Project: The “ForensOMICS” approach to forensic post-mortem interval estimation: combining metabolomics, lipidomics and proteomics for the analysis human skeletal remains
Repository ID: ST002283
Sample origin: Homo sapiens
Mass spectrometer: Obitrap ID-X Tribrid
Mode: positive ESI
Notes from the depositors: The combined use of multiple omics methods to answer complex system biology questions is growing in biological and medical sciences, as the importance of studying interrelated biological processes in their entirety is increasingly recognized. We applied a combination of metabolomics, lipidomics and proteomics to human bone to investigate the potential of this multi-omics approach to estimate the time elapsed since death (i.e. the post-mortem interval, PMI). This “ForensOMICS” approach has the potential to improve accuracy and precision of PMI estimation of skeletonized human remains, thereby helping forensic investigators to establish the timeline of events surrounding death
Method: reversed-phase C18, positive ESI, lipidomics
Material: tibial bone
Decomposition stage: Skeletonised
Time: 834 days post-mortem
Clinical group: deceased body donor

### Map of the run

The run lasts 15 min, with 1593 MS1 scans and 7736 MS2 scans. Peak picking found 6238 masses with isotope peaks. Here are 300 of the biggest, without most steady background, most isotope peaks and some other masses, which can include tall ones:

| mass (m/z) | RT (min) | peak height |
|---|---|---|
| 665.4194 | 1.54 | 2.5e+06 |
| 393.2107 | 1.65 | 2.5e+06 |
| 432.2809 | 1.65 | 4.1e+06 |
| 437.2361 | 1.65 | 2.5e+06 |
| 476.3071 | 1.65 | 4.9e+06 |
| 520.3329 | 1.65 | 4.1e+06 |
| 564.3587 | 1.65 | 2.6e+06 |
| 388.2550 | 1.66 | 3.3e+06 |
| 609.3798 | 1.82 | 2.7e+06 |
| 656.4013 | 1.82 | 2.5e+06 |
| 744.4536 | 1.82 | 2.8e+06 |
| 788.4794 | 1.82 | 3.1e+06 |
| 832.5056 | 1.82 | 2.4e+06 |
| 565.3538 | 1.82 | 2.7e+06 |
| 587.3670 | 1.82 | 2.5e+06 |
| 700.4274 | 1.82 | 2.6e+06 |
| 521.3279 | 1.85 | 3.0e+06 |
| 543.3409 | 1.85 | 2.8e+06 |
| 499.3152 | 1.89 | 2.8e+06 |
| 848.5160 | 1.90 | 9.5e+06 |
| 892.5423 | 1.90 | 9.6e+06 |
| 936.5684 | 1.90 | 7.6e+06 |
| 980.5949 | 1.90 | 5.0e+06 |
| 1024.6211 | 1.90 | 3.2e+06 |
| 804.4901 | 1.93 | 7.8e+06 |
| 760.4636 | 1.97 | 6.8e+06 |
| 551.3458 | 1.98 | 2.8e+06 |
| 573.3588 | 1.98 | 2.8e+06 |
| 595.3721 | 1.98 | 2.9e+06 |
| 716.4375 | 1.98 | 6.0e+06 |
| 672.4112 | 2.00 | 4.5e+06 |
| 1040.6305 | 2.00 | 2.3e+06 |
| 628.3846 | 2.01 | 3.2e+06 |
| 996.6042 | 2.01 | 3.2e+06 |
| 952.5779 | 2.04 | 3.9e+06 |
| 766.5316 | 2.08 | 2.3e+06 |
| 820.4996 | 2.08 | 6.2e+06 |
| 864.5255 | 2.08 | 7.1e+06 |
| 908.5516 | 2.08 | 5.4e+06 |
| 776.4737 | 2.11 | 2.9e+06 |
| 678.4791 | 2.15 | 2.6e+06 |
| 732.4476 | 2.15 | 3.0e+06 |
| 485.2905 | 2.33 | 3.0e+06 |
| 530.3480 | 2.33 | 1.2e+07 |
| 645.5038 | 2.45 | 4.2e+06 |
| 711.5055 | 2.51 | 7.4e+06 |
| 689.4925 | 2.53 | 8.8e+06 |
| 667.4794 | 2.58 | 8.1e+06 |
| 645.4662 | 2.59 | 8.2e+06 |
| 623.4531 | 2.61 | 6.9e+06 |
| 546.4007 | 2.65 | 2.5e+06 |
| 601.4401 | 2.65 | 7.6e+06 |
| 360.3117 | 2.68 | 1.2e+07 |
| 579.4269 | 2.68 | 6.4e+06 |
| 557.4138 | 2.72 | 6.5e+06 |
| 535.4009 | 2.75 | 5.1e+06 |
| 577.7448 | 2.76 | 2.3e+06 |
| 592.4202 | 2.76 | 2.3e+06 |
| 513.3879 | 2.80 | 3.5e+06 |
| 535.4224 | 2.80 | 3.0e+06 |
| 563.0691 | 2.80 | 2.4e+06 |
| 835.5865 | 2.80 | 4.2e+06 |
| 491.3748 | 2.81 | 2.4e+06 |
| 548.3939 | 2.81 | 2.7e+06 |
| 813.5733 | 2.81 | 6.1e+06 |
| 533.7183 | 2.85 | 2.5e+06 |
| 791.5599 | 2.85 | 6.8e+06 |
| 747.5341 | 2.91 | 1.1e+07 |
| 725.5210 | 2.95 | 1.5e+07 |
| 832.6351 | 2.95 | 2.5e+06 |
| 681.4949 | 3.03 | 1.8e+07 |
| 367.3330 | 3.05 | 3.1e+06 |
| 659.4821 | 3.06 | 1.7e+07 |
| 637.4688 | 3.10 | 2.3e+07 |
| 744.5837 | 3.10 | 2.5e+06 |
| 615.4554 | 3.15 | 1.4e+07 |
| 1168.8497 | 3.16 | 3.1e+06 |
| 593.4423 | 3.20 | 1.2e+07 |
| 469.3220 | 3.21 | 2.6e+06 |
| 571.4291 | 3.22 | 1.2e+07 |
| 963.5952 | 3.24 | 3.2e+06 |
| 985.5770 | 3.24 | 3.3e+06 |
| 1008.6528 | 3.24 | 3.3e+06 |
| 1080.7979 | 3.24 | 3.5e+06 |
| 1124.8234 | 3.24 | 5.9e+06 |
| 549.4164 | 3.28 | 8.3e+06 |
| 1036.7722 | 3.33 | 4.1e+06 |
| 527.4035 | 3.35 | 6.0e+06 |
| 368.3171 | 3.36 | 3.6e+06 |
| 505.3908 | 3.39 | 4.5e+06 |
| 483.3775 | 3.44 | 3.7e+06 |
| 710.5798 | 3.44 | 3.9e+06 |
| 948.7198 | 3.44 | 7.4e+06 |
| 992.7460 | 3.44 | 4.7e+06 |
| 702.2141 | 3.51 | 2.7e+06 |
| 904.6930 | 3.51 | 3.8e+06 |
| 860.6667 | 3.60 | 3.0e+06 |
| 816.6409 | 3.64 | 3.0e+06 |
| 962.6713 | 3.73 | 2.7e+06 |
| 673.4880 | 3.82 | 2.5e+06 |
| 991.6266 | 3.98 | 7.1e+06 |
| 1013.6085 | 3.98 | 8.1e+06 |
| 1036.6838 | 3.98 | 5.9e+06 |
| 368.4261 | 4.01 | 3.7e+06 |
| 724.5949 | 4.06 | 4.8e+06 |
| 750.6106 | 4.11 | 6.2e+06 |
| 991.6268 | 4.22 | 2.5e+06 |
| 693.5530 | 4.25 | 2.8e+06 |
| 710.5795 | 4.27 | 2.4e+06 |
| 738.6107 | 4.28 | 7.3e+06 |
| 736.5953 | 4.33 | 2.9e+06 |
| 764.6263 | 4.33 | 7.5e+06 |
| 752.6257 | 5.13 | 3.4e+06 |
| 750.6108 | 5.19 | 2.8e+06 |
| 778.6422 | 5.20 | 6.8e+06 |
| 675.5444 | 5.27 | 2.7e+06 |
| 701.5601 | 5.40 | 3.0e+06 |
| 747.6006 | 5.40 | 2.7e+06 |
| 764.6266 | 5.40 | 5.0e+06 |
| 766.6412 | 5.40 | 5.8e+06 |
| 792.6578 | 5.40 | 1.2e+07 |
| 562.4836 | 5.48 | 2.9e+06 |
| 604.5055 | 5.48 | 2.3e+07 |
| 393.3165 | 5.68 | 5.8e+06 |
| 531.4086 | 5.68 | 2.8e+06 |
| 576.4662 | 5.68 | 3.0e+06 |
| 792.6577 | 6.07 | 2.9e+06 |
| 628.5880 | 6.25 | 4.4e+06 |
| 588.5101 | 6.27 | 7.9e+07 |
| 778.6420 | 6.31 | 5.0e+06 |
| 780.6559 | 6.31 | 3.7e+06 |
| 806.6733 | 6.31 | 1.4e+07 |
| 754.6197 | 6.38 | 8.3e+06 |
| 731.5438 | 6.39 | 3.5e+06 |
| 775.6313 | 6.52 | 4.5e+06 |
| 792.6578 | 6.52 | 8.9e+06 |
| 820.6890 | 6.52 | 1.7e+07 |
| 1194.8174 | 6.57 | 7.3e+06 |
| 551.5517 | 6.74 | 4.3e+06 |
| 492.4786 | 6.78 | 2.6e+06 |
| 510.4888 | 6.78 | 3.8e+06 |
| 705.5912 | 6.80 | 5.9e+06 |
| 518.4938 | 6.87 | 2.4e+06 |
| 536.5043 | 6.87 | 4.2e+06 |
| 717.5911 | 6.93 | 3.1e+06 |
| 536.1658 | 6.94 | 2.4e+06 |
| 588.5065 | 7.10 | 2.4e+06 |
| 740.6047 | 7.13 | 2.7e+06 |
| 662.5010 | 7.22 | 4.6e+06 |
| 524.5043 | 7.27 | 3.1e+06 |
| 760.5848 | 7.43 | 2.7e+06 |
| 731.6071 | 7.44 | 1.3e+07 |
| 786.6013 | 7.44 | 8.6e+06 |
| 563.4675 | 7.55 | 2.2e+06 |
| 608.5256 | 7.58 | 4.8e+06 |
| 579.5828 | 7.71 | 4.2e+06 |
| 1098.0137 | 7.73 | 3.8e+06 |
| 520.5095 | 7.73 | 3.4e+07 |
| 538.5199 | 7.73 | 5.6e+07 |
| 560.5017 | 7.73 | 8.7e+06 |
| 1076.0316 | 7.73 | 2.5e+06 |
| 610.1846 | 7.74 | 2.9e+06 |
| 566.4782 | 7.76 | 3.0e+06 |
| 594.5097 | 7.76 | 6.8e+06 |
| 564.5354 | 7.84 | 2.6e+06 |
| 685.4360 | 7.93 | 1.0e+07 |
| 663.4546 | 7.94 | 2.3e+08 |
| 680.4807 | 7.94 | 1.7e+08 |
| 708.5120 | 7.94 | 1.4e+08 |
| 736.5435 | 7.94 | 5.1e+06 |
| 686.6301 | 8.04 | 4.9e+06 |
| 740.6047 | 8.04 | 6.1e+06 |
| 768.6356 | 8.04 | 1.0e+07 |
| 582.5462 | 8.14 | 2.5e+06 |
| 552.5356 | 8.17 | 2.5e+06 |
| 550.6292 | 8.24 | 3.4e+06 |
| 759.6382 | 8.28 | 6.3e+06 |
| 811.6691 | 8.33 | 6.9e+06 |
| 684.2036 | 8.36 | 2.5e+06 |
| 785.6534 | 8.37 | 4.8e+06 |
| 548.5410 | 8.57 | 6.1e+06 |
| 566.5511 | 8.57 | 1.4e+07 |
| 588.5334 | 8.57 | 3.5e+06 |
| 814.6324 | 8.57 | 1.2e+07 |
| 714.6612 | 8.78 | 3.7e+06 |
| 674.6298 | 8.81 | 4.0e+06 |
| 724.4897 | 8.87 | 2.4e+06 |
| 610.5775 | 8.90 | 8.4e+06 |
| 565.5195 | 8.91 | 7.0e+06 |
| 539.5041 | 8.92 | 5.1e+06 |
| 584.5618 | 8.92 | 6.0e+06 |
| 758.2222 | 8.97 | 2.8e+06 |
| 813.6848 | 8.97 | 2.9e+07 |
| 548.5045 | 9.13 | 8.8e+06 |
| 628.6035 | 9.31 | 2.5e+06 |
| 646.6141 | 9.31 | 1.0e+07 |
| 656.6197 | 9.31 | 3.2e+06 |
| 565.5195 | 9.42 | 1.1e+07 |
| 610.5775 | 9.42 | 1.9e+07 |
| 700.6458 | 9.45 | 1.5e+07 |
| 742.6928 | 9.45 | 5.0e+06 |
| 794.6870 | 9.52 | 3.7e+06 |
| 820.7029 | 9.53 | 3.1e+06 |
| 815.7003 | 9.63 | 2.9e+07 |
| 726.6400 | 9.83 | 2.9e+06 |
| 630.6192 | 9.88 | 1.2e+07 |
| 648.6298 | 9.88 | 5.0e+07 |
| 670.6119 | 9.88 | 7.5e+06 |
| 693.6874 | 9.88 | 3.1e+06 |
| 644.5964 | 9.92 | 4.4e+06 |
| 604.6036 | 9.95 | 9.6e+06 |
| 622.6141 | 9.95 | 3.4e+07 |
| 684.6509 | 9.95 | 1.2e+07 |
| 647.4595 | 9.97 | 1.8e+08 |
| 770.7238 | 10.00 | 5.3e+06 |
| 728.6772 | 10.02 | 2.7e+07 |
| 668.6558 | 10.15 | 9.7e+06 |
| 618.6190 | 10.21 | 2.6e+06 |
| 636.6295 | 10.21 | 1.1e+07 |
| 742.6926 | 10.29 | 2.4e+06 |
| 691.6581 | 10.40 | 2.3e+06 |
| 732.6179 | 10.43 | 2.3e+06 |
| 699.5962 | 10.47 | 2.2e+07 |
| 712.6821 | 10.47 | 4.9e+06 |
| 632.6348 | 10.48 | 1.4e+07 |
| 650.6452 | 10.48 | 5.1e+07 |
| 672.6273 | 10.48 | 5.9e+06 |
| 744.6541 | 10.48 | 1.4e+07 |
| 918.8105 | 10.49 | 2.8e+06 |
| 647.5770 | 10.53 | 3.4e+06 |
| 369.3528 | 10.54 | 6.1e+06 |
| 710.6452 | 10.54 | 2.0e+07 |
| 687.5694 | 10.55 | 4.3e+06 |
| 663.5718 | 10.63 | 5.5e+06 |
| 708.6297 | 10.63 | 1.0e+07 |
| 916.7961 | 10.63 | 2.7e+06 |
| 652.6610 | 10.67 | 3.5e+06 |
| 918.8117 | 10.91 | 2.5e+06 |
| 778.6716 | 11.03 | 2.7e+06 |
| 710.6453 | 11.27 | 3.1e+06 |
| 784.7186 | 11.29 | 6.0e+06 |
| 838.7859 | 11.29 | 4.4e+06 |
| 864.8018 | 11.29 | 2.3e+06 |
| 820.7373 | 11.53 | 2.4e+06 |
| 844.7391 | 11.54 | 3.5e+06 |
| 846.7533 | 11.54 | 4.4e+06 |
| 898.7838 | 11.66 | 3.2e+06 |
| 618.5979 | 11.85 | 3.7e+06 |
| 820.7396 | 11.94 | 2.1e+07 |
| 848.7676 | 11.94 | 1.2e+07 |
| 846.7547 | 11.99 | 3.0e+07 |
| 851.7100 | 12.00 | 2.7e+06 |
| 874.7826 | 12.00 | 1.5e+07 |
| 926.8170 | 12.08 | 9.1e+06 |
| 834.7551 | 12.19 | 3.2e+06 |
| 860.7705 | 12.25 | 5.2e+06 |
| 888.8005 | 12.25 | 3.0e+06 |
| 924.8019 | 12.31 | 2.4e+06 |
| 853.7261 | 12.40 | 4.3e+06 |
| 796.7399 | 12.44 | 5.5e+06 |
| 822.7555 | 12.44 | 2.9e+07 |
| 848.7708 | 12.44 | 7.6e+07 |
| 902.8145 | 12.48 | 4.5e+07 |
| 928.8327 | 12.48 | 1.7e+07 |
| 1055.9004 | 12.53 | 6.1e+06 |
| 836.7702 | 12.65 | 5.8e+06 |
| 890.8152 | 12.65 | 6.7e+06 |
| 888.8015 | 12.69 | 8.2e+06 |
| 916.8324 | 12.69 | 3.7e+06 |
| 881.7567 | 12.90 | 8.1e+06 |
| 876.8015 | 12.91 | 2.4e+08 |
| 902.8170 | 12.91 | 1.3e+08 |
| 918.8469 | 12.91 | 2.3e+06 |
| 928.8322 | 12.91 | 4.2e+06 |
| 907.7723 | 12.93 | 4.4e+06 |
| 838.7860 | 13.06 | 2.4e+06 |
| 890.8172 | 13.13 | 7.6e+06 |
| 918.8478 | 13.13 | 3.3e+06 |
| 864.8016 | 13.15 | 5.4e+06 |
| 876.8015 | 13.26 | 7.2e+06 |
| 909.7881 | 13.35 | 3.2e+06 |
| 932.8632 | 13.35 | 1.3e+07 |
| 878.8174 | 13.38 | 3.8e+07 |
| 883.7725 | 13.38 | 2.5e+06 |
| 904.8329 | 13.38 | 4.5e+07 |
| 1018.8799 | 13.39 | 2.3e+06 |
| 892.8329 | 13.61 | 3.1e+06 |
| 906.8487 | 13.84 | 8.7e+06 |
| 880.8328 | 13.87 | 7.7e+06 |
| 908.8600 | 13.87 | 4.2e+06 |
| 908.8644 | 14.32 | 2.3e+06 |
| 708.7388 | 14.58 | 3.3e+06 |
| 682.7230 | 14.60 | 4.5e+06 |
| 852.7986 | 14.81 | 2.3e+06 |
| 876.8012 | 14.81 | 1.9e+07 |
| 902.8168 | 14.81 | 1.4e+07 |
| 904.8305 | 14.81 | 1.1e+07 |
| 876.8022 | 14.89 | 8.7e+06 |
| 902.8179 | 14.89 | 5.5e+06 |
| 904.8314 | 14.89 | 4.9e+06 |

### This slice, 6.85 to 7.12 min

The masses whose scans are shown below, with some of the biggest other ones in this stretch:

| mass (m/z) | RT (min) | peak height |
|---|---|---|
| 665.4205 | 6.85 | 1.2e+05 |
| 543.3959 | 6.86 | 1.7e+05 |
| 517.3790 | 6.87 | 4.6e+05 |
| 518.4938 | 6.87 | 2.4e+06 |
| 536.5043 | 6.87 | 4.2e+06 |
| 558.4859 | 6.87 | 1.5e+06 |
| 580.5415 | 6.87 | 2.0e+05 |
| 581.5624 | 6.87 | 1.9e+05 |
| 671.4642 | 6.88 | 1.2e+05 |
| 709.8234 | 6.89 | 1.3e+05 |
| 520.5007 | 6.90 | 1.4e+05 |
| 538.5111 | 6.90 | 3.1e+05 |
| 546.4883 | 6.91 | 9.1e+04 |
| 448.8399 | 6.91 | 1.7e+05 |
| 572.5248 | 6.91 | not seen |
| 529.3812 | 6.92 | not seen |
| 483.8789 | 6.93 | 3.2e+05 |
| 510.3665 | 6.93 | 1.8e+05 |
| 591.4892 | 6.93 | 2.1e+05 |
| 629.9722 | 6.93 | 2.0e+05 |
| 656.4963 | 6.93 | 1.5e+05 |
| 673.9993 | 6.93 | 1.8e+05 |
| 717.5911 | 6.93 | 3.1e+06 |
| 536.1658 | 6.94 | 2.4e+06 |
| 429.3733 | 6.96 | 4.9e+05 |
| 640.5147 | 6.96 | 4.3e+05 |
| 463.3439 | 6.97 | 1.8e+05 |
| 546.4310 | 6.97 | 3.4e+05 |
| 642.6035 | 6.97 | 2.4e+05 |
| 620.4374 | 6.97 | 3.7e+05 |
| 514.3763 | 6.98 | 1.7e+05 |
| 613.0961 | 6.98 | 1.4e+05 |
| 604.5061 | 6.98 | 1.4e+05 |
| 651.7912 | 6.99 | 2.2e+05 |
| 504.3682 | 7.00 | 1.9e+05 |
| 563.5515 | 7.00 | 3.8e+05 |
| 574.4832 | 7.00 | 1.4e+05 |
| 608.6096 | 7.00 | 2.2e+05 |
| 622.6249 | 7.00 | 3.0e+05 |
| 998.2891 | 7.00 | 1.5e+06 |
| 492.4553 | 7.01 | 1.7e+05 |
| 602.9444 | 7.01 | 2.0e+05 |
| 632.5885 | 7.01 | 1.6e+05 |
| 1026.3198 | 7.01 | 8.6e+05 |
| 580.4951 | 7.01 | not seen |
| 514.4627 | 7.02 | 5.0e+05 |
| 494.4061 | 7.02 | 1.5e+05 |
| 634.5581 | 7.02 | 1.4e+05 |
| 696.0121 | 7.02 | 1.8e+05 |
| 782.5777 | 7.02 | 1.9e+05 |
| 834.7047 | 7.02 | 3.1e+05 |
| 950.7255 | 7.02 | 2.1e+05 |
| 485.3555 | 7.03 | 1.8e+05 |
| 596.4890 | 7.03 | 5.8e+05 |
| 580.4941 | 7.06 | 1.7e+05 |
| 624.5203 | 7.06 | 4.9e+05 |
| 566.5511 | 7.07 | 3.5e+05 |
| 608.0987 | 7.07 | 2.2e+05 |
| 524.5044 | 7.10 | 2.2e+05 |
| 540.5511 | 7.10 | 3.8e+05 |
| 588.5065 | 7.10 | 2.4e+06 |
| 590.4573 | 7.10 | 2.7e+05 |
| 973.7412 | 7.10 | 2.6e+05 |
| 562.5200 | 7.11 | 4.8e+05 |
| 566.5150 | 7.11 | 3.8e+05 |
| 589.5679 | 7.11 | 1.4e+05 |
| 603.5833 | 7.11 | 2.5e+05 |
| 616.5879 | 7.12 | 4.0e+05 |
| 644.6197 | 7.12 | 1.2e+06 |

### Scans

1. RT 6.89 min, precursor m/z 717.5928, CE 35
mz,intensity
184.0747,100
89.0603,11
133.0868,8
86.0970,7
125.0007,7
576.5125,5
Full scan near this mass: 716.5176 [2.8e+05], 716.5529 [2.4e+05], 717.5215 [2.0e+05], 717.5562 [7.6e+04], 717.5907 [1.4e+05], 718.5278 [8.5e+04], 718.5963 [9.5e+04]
Likely formula C40H81N2O6P ([M+H]+, ion C40H82N2O6P+). Likely class: Sphingolipids.
Fragment ions: 576.5125: C33H71NO4P+ | 184.0747: C12H10NO+ | 125.0007: C2H6O4P+ | 86.0970: C5H12N+

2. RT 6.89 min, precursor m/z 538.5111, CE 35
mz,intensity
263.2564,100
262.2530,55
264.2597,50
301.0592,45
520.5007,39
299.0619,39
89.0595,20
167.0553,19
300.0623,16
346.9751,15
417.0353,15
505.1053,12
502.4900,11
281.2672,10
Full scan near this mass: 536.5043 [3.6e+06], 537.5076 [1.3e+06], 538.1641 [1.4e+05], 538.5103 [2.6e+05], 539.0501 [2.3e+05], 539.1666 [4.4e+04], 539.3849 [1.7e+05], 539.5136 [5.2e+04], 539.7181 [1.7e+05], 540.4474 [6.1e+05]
Ion formula probably C34H66NO3+. The selected precursor is its M+2 isotope peak. The spectrum may be mixed.

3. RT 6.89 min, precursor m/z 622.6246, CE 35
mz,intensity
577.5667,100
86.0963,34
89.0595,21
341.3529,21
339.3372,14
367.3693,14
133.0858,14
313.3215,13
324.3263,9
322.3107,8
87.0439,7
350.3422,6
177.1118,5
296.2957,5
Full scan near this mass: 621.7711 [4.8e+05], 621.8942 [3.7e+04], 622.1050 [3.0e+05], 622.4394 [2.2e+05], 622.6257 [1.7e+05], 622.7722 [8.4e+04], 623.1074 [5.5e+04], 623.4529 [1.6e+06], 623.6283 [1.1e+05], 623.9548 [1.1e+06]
Precursor loses C2H7N to 577.5667. By mass alone: 89.0595 C4H9O2+, 87.0439 C4H7O2+, 86.0963 C5H12N+. The spectrum may be mixed.

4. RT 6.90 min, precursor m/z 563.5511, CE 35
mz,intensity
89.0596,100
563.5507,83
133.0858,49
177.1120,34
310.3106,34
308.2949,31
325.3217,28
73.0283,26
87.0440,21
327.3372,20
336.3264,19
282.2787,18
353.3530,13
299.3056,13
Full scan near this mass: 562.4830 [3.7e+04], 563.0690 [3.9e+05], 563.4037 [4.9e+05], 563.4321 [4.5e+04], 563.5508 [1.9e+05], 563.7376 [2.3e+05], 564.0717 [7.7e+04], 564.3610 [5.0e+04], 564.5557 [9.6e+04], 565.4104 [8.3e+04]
Ion formula probably C36H71N2O2+. Another ion of the same compound would help confirm this. The spectrum may be mixed.
Fragment ions: 563.5507: C36H71N2O2+ (precursor) | 353.3530: C22H45N2O+ | 336.3264: C22H42NO+ | 327.3372: C20H43N2O+ | 325.3217: C20H41N2O+ | 310.3106: C20H40NO+ | 308.2949: C20H38NO+ | 299.3056: C18H39N2O+ | 282.2787: C18H36NO+ | 87.0440: C4H7O2+ | 73.0283: C3H5O2+

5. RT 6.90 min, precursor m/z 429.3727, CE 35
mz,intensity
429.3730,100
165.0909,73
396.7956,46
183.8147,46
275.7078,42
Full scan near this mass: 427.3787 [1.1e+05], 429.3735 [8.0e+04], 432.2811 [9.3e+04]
Ion formula probably C29H49O2+.

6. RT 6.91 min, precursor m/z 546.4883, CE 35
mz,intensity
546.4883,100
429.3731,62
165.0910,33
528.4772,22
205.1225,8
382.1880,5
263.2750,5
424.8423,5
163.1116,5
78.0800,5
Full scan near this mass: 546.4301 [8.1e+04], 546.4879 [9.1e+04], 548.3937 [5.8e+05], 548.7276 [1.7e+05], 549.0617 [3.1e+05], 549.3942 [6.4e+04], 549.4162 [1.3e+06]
Ion formula probably C35H64NO3+. This scan alone may not settle the call.
Fragment ions: 546.4883: C35H64NO3+ (precursor) | 528.4772: C35H62NO2+ loss of H2O | 429.3731: C29H49O2+ | 205.1225: C13H17O2+ | 165.0910: C10H13O2+ | 163.1116: C11H15O+

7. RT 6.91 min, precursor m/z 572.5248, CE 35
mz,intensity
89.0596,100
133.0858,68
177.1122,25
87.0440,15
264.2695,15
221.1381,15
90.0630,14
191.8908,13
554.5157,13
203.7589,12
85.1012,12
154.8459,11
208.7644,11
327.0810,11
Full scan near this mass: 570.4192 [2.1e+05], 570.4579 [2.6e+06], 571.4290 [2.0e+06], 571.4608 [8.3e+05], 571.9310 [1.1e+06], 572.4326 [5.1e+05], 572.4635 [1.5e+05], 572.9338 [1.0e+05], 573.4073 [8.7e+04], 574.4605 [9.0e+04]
Ion formula probably C34H70NO5+.
Fragment ions: 554.5157: C34H68NO4+ loss of H2O | 87.0440: C4H7O2+ | 85.1012: C6H13+

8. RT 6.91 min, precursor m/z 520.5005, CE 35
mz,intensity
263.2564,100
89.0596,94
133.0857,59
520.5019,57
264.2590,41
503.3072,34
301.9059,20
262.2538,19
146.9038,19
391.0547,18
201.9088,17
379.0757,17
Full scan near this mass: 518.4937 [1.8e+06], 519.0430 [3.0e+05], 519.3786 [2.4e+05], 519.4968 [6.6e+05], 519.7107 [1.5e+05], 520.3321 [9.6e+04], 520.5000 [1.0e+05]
Ion formula C34H64NO2+; adduct and structure open. The selected precursor is its M+2 isotope peak.

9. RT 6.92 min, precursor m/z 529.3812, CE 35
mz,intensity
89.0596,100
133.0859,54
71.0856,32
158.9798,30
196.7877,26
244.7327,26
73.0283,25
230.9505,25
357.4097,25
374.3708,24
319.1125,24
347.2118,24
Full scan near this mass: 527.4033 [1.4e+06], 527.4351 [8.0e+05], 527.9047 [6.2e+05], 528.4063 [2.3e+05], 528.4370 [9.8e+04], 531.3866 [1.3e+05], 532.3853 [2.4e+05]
By mass alone: 89.0596 C4H9O2+, 73.0283 C3H5O2+, 71.0856 C5H11+.

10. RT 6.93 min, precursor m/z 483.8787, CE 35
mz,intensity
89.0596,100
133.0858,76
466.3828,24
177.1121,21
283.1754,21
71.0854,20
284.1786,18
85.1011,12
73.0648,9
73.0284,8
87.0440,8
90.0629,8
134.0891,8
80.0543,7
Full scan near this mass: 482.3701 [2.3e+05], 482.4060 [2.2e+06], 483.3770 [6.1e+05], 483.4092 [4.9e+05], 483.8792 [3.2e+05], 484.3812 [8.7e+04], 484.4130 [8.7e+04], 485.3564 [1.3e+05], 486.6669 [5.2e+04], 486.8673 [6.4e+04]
By mass alone: 89.0596 C4H9O2+, 87.0440 C4H7O2+, 85.1011 C6H13+, 73.0648 C4H9O+, 73.0284 C3H5O2+, 71.0854 C5H11+. The spectrum may be mixed.

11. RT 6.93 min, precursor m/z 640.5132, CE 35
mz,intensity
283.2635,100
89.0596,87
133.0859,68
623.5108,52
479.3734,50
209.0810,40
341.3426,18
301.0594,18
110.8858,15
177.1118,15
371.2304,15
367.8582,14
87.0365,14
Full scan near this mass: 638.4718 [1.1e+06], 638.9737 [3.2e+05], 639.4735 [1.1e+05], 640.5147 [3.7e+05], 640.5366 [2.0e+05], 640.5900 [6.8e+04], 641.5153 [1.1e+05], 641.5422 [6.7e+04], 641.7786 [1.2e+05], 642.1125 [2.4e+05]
By mass alone: 89.0596 C4H9O2+.

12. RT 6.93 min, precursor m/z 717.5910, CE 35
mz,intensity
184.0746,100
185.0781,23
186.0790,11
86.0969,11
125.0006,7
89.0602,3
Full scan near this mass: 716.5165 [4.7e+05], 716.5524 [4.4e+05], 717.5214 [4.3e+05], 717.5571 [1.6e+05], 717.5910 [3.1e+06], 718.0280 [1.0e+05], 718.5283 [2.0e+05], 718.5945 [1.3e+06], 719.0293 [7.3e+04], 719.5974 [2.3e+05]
SM 35:1;O2, C40H81N2O6P, [M+H]+; sphingomyelin by its class-specific fragments.
Fragment ions: 125.0006: C2H6O4P+ | 86.0969: C5H12N+

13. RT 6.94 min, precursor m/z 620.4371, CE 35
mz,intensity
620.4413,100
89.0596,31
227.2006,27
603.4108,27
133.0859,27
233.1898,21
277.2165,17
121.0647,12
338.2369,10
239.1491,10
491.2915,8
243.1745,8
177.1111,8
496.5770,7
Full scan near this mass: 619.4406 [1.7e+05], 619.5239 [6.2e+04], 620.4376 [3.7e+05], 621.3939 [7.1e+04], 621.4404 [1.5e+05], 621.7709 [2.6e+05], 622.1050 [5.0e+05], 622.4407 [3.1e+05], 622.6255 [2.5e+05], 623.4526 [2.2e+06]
Precursor loses NH3 to 603.4108. By mass alone: 121.0647 C8H9O+, 89.0596 C4H9O2+.

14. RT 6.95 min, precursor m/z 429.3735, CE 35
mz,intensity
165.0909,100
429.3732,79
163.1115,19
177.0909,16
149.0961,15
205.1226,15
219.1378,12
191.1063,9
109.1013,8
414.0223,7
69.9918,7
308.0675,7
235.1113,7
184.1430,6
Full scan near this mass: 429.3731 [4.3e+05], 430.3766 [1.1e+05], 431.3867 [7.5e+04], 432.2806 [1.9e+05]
Ion formula C29H49O2+; adduct and structure open. Likely class: Prenol lipids.
Ranked candidates for C29H48O2 [M+H]+: Cc1c(C)c2c(c(C)c1O)CCC(C)(C=CCC(C)CCCC(C)CCCC(C)C)O2 (26%) | not listed (74%)
Fragment ions: 429.3732: C29H49O2+ (precursor) | 219.1378: C14H19O2+ | 205.1226: C13H17O2+ | 191.1063: C12H15O2+ | 177.0909: C11H13O2+ | 165.0909: C10H13O2+ | 163.1115: C11H15O+ | 149.0961: C10H13O+ | 109.1013: C8H13+

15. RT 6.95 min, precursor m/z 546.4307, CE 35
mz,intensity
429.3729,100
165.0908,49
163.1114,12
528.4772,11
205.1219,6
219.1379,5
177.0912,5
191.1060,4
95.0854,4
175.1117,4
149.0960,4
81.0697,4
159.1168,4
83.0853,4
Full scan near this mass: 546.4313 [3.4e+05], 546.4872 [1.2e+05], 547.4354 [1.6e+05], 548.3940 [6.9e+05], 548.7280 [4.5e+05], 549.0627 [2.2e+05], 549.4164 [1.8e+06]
Ion formula probably C37H56NO2+.
Fragment ions: 429.3729: C29H49O2+ | 219.1379: C14H19O2+ | 205.1219: C13H17O2+ | 191.1060: C12H15O2+ | 177.0912: C11H13O2+ | 175.1117: C12H15O+ | 165.0908: C10H13O2+ | 163.1114: C11H15O+ | 149.0960: C10H13O+ | 95.0854: C7H11+

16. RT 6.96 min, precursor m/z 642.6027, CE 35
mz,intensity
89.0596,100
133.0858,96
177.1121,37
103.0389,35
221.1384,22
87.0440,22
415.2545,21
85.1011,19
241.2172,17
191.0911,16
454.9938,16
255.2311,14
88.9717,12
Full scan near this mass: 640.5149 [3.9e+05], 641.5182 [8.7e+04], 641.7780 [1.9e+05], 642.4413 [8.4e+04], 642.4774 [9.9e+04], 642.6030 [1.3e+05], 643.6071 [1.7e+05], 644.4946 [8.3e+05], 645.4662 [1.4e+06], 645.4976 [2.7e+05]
By mass alone: 103.0389 C4H7O3+, 89.0596 C4H9O2+, 87.0440 C4H7O2+, 85.1011 C6H13+. The spectrum may be mixed.

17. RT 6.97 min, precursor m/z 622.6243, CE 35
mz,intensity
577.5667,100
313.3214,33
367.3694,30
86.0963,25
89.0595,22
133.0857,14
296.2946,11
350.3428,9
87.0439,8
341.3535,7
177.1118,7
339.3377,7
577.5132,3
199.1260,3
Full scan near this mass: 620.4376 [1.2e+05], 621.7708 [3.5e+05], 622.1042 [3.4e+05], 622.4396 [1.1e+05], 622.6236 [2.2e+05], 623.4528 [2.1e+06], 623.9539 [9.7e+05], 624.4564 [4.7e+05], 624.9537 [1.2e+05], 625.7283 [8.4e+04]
Precursor loses C2H7N to 577.5667. By mass alone: 89.0595 C4H9O2+, 87.0439 C4H7O2+, 86.0963 C5H12N+. The spectrum may be mixed.

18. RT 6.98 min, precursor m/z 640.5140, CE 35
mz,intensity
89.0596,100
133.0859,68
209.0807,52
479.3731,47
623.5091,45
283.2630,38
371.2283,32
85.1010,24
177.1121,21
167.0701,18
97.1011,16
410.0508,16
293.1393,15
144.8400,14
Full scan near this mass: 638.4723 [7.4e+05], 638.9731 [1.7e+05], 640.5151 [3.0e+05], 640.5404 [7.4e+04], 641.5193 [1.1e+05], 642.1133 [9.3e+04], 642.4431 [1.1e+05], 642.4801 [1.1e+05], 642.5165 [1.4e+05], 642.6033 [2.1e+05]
By mass alone: 97.1011 C7H13+, 89.0596 C4H9O2+, 85.1010 C6H13+.

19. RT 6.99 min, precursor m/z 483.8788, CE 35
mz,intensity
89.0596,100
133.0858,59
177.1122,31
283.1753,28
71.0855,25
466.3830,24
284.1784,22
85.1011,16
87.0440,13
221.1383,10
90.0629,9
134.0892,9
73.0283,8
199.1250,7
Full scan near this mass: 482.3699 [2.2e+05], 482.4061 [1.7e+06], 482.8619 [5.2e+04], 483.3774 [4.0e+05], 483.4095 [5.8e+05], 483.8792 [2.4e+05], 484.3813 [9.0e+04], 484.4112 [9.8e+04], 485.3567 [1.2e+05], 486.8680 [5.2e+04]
By mass alone: 89.0596 C4H9O2+, 87.0440 C4H7O2+, 85.1011 C6H13+, 73.0283 C3H5O2+, 71.0855 C5H11+. The spectrum may be mixed.

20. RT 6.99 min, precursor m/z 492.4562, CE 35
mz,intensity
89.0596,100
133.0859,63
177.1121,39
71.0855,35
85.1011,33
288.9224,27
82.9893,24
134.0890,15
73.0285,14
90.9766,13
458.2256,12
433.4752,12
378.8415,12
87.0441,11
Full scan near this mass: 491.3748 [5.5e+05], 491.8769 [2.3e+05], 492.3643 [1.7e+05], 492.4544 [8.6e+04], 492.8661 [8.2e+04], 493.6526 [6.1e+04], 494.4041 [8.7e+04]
By mass alone: 89.0596 C4H9O2+, 87.0441 C4H7O2+, 85.1011 C6H13+, 73.0285 C3H5O2+, 71.0855 C5H11+. The spectrum may be mixed.

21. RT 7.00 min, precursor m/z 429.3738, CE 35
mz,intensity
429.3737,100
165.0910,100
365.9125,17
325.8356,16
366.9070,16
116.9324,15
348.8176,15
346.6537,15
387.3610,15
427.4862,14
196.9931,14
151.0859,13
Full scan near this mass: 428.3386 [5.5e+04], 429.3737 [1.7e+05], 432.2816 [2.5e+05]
Appears at about the same time as scan 15, whose fragments include this mass, so it may be a piece broken off in the ion source. Going by this scan only: Ion formula C29H49O2+; adduct and structure open. This scan alone may not settle the call.

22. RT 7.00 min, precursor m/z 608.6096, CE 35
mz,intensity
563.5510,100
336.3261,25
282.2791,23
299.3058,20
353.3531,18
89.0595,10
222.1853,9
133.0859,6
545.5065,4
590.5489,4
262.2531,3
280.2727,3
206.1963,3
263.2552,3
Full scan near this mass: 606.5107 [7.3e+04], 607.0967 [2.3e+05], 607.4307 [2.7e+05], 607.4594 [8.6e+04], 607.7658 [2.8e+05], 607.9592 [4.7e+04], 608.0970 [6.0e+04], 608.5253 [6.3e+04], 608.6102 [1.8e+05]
Tentative formulas, best first: C38H78N3O2+, score 0.40. Precursor loses C2H7N to 563.5510. By mass alone: 89.0595 C4H9O2+.

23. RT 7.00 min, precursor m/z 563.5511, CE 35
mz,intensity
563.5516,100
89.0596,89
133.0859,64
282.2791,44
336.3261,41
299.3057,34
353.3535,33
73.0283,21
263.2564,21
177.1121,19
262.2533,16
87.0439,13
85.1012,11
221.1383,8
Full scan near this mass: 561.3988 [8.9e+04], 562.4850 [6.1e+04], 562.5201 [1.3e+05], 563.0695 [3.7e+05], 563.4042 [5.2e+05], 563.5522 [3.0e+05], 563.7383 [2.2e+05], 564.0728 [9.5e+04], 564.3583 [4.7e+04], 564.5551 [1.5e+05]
Ion formula probably C36H71N2O2+. Another ion of the same compound would help confirm this. The spectrum may be mixed.
Fragment ions: 563.5516: C36H71N2O2+ (precursor) | 353.3535: C22H45N2O+ | 336.3261: C22H42NO+ | 299.3057: C18H39N2O+ | 282.2791: C18H36NO+ | 262.2533: C18H32N+ | 87.0439: C4H7O2+ | 85.1012: C6H13+ | 73.0283: C3H5O2+

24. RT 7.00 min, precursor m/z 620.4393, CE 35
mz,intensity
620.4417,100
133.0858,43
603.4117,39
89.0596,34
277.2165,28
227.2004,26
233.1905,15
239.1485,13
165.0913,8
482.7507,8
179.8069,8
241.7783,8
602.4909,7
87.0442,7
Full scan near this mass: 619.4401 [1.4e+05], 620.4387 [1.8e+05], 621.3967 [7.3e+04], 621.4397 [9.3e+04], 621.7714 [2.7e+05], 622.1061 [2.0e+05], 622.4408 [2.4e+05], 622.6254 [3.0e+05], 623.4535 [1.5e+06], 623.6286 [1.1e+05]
Precursor loses NH3 to 603.4117. By mass alone: 165.0913 C10H13O2+, 89.0596 C4H9O2+, 87.0442 C4H7O2+.

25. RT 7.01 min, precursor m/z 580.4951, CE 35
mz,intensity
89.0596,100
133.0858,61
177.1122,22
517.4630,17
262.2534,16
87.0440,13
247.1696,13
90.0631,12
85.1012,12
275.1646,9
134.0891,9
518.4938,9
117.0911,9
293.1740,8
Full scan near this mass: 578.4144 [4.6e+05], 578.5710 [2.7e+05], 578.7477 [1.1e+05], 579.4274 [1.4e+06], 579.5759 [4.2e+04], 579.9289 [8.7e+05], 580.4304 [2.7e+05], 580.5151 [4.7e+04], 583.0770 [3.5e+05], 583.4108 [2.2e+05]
Likely formula C35H62O5 ([M+NH4]+, ion C35H66NO5+).
Fragment ions: 518.4938: C34H64NO2+ loss of CH2O3 | 517.4630: C34H61O3+ loss of CH5NO2 | 293.1740: C17H25O4+ | 275.1646: C17H23O3+ | 262.2534: C18H32N+ | 247.1696: C16H23O2+ | 117.0911: C6H13O2+ | 87.0440: C4H7O2+ | 85.1012: C6H13+

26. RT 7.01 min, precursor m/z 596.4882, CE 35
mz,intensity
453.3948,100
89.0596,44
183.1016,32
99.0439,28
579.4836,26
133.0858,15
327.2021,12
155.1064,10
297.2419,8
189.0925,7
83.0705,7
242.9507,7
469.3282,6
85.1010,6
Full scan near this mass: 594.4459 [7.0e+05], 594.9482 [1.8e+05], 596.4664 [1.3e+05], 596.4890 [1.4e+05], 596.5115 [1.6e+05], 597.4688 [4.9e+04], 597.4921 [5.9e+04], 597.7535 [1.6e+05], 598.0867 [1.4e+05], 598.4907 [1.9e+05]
Ion formula probably C35H66NO6+. This spectrum alone may not be enough to confirm it. The spectrum may be mixed.
Fragment ions: 579.4836: C35H65NO5+• | 453.3948: C28H53O4+ | 297.2419: C18H33O3+ | 183.1016: C10H15O3+ | 155.1064: C9H15O2+ | 99.0439: C5H7O2+ | 85.1010: C6H13+

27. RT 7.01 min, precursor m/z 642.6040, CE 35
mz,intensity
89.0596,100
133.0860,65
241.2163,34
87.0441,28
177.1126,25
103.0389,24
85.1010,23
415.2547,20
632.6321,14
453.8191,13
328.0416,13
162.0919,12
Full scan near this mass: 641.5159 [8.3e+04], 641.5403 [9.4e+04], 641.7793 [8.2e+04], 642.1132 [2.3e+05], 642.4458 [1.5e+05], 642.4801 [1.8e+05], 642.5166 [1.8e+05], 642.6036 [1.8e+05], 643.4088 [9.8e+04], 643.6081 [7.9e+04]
Ion formula probably C39H80NO5+. The spectrum may be mixed.
Fragment ions: 241.2163: C15H29O2+ | 162.0919: C10H12NO+ | 103.0389: C4H7O3+ | 87.0441: C4H7O2+ | 85.1010: C6H13+

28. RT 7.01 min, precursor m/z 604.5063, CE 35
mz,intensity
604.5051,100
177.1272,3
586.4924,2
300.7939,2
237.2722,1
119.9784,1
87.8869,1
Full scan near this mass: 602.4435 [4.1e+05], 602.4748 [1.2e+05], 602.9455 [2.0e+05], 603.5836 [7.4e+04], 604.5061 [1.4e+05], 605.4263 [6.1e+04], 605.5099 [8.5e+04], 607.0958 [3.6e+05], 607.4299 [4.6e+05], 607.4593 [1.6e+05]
Ion formula probably C36H71KNO3+. Another ion of the same compound would help confirm this.

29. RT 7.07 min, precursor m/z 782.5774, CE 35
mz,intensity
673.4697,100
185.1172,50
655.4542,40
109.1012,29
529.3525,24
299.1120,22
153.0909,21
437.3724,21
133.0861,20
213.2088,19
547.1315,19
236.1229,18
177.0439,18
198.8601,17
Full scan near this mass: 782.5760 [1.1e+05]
By mass alone: 109.1012 C8H13+.

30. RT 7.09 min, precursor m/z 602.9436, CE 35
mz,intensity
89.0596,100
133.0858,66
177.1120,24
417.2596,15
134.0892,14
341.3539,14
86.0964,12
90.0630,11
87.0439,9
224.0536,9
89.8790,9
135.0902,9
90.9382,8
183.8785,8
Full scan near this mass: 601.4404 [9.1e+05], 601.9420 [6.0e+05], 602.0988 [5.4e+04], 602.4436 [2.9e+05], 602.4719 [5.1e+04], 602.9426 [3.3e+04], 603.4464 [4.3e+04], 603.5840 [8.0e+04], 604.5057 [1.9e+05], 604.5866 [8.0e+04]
By mass alone: 89.0596 C4H9O2+, 87.0439 C4H7O2+, 86.0964 C5H12N+. The spectrum may be mixed.

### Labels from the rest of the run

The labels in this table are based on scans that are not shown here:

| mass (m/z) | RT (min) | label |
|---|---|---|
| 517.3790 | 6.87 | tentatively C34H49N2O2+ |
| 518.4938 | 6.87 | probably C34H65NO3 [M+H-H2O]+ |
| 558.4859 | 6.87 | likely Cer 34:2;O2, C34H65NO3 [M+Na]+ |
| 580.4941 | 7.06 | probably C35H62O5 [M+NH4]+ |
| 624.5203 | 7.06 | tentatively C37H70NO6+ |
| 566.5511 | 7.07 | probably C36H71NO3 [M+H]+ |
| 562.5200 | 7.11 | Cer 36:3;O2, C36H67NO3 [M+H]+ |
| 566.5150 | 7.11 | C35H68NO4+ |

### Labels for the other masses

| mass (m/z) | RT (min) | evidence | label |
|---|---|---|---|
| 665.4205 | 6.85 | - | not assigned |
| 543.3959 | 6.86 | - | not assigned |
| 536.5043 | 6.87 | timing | probably [M+H]+ of the molecule that gives 558.4859 (likely Cer 34:2;O2) |
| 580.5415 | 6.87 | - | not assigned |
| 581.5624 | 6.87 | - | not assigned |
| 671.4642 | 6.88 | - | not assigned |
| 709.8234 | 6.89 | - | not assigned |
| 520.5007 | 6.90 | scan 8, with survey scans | probably an isotope peak of 518.4938 |
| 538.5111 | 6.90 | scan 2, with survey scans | probably an isotope peak of 536.5043 |
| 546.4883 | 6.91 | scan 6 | tentatively C35H64NO3+ |
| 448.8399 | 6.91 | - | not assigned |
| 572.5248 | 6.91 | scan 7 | tentatively C34H70NO5+ (not in the survey scan, so doubtful) |
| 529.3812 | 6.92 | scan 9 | not assigned |
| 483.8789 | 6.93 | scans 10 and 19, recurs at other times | not assigned (perhaps background, or a peak's tail) |
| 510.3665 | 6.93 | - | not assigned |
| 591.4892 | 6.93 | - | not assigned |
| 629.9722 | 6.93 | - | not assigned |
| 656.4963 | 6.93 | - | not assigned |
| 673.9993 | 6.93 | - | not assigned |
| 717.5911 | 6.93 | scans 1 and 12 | SM 35:1;O2, C40H81N2O6P [M+H]+ |
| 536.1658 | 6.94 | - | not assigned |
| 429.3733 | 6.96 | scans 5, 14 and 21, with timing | C29H49O2+, probably an in-source fragment of the molecule that gives 546.4310 (tentatively C37H56NO2+) |
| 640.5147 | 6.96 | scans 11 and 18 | not assigned |
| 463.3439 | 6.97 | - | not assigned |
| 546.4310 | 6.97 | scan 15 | tentatively C37H56NO2+ |
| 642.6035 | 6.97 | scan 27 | tentatively C39H80NO5+ (the spectrum may be mixed) |
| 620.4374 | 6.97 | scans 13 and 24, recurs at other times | not assigned (perhaps background, or a peak's tail) |
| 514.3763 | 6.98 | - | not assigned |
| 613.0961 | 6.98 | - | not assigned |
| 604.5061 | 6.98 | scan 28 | tentatively C36H71KNO3+ |
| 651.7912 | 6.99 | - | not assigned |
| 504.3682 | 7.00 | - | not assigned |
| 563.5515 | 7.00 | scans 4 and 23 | tentatively C36H71N2O2+ (the spectrum may be mixed) |
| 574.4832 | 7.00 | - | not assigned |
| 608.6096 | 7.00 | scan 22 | not assigned |
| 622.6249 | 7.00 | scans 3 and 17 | not assigned |
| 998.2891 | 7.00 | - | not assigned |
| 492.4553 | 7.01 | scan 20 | not assigned |
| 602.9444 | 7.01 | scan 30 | not assigned |
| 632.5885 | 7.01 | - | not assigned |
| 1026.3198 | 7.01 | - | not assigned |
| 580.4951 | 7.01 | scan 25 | probably C35H62O5 [M+NH4]+ (not in the survey scan, so doubtful) |
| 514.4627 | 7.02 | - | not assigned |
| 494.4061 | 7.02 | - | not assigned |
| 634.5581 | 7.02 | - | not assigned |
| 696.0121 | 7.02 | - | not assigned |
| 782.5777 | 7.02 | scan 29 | not assigned |
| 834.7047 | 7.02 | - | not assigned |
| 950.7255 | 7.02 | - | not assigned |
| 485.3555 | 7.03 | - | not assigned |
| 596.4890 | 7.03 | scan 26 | tentatively C35H66NO6+ (the spectrum may be mixed) |
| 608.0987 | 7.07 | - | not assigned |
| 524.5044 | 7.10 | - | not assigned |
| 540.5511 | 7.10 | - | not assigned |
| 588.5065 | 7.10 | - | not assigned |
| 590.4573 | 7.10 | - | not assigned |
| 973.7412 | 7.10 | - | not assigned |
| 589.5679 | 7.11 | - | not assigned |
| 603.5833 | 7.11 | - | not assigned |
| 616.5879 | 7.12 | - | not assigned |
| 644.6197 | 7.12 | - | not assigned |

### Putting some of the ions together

- At 6.87 min, 2 masses probably come from one molecule, likely Cer 34:2;O2 (C34H65NO3): 558.4859 [M+Na]+ and 536.5043 [M+H]+.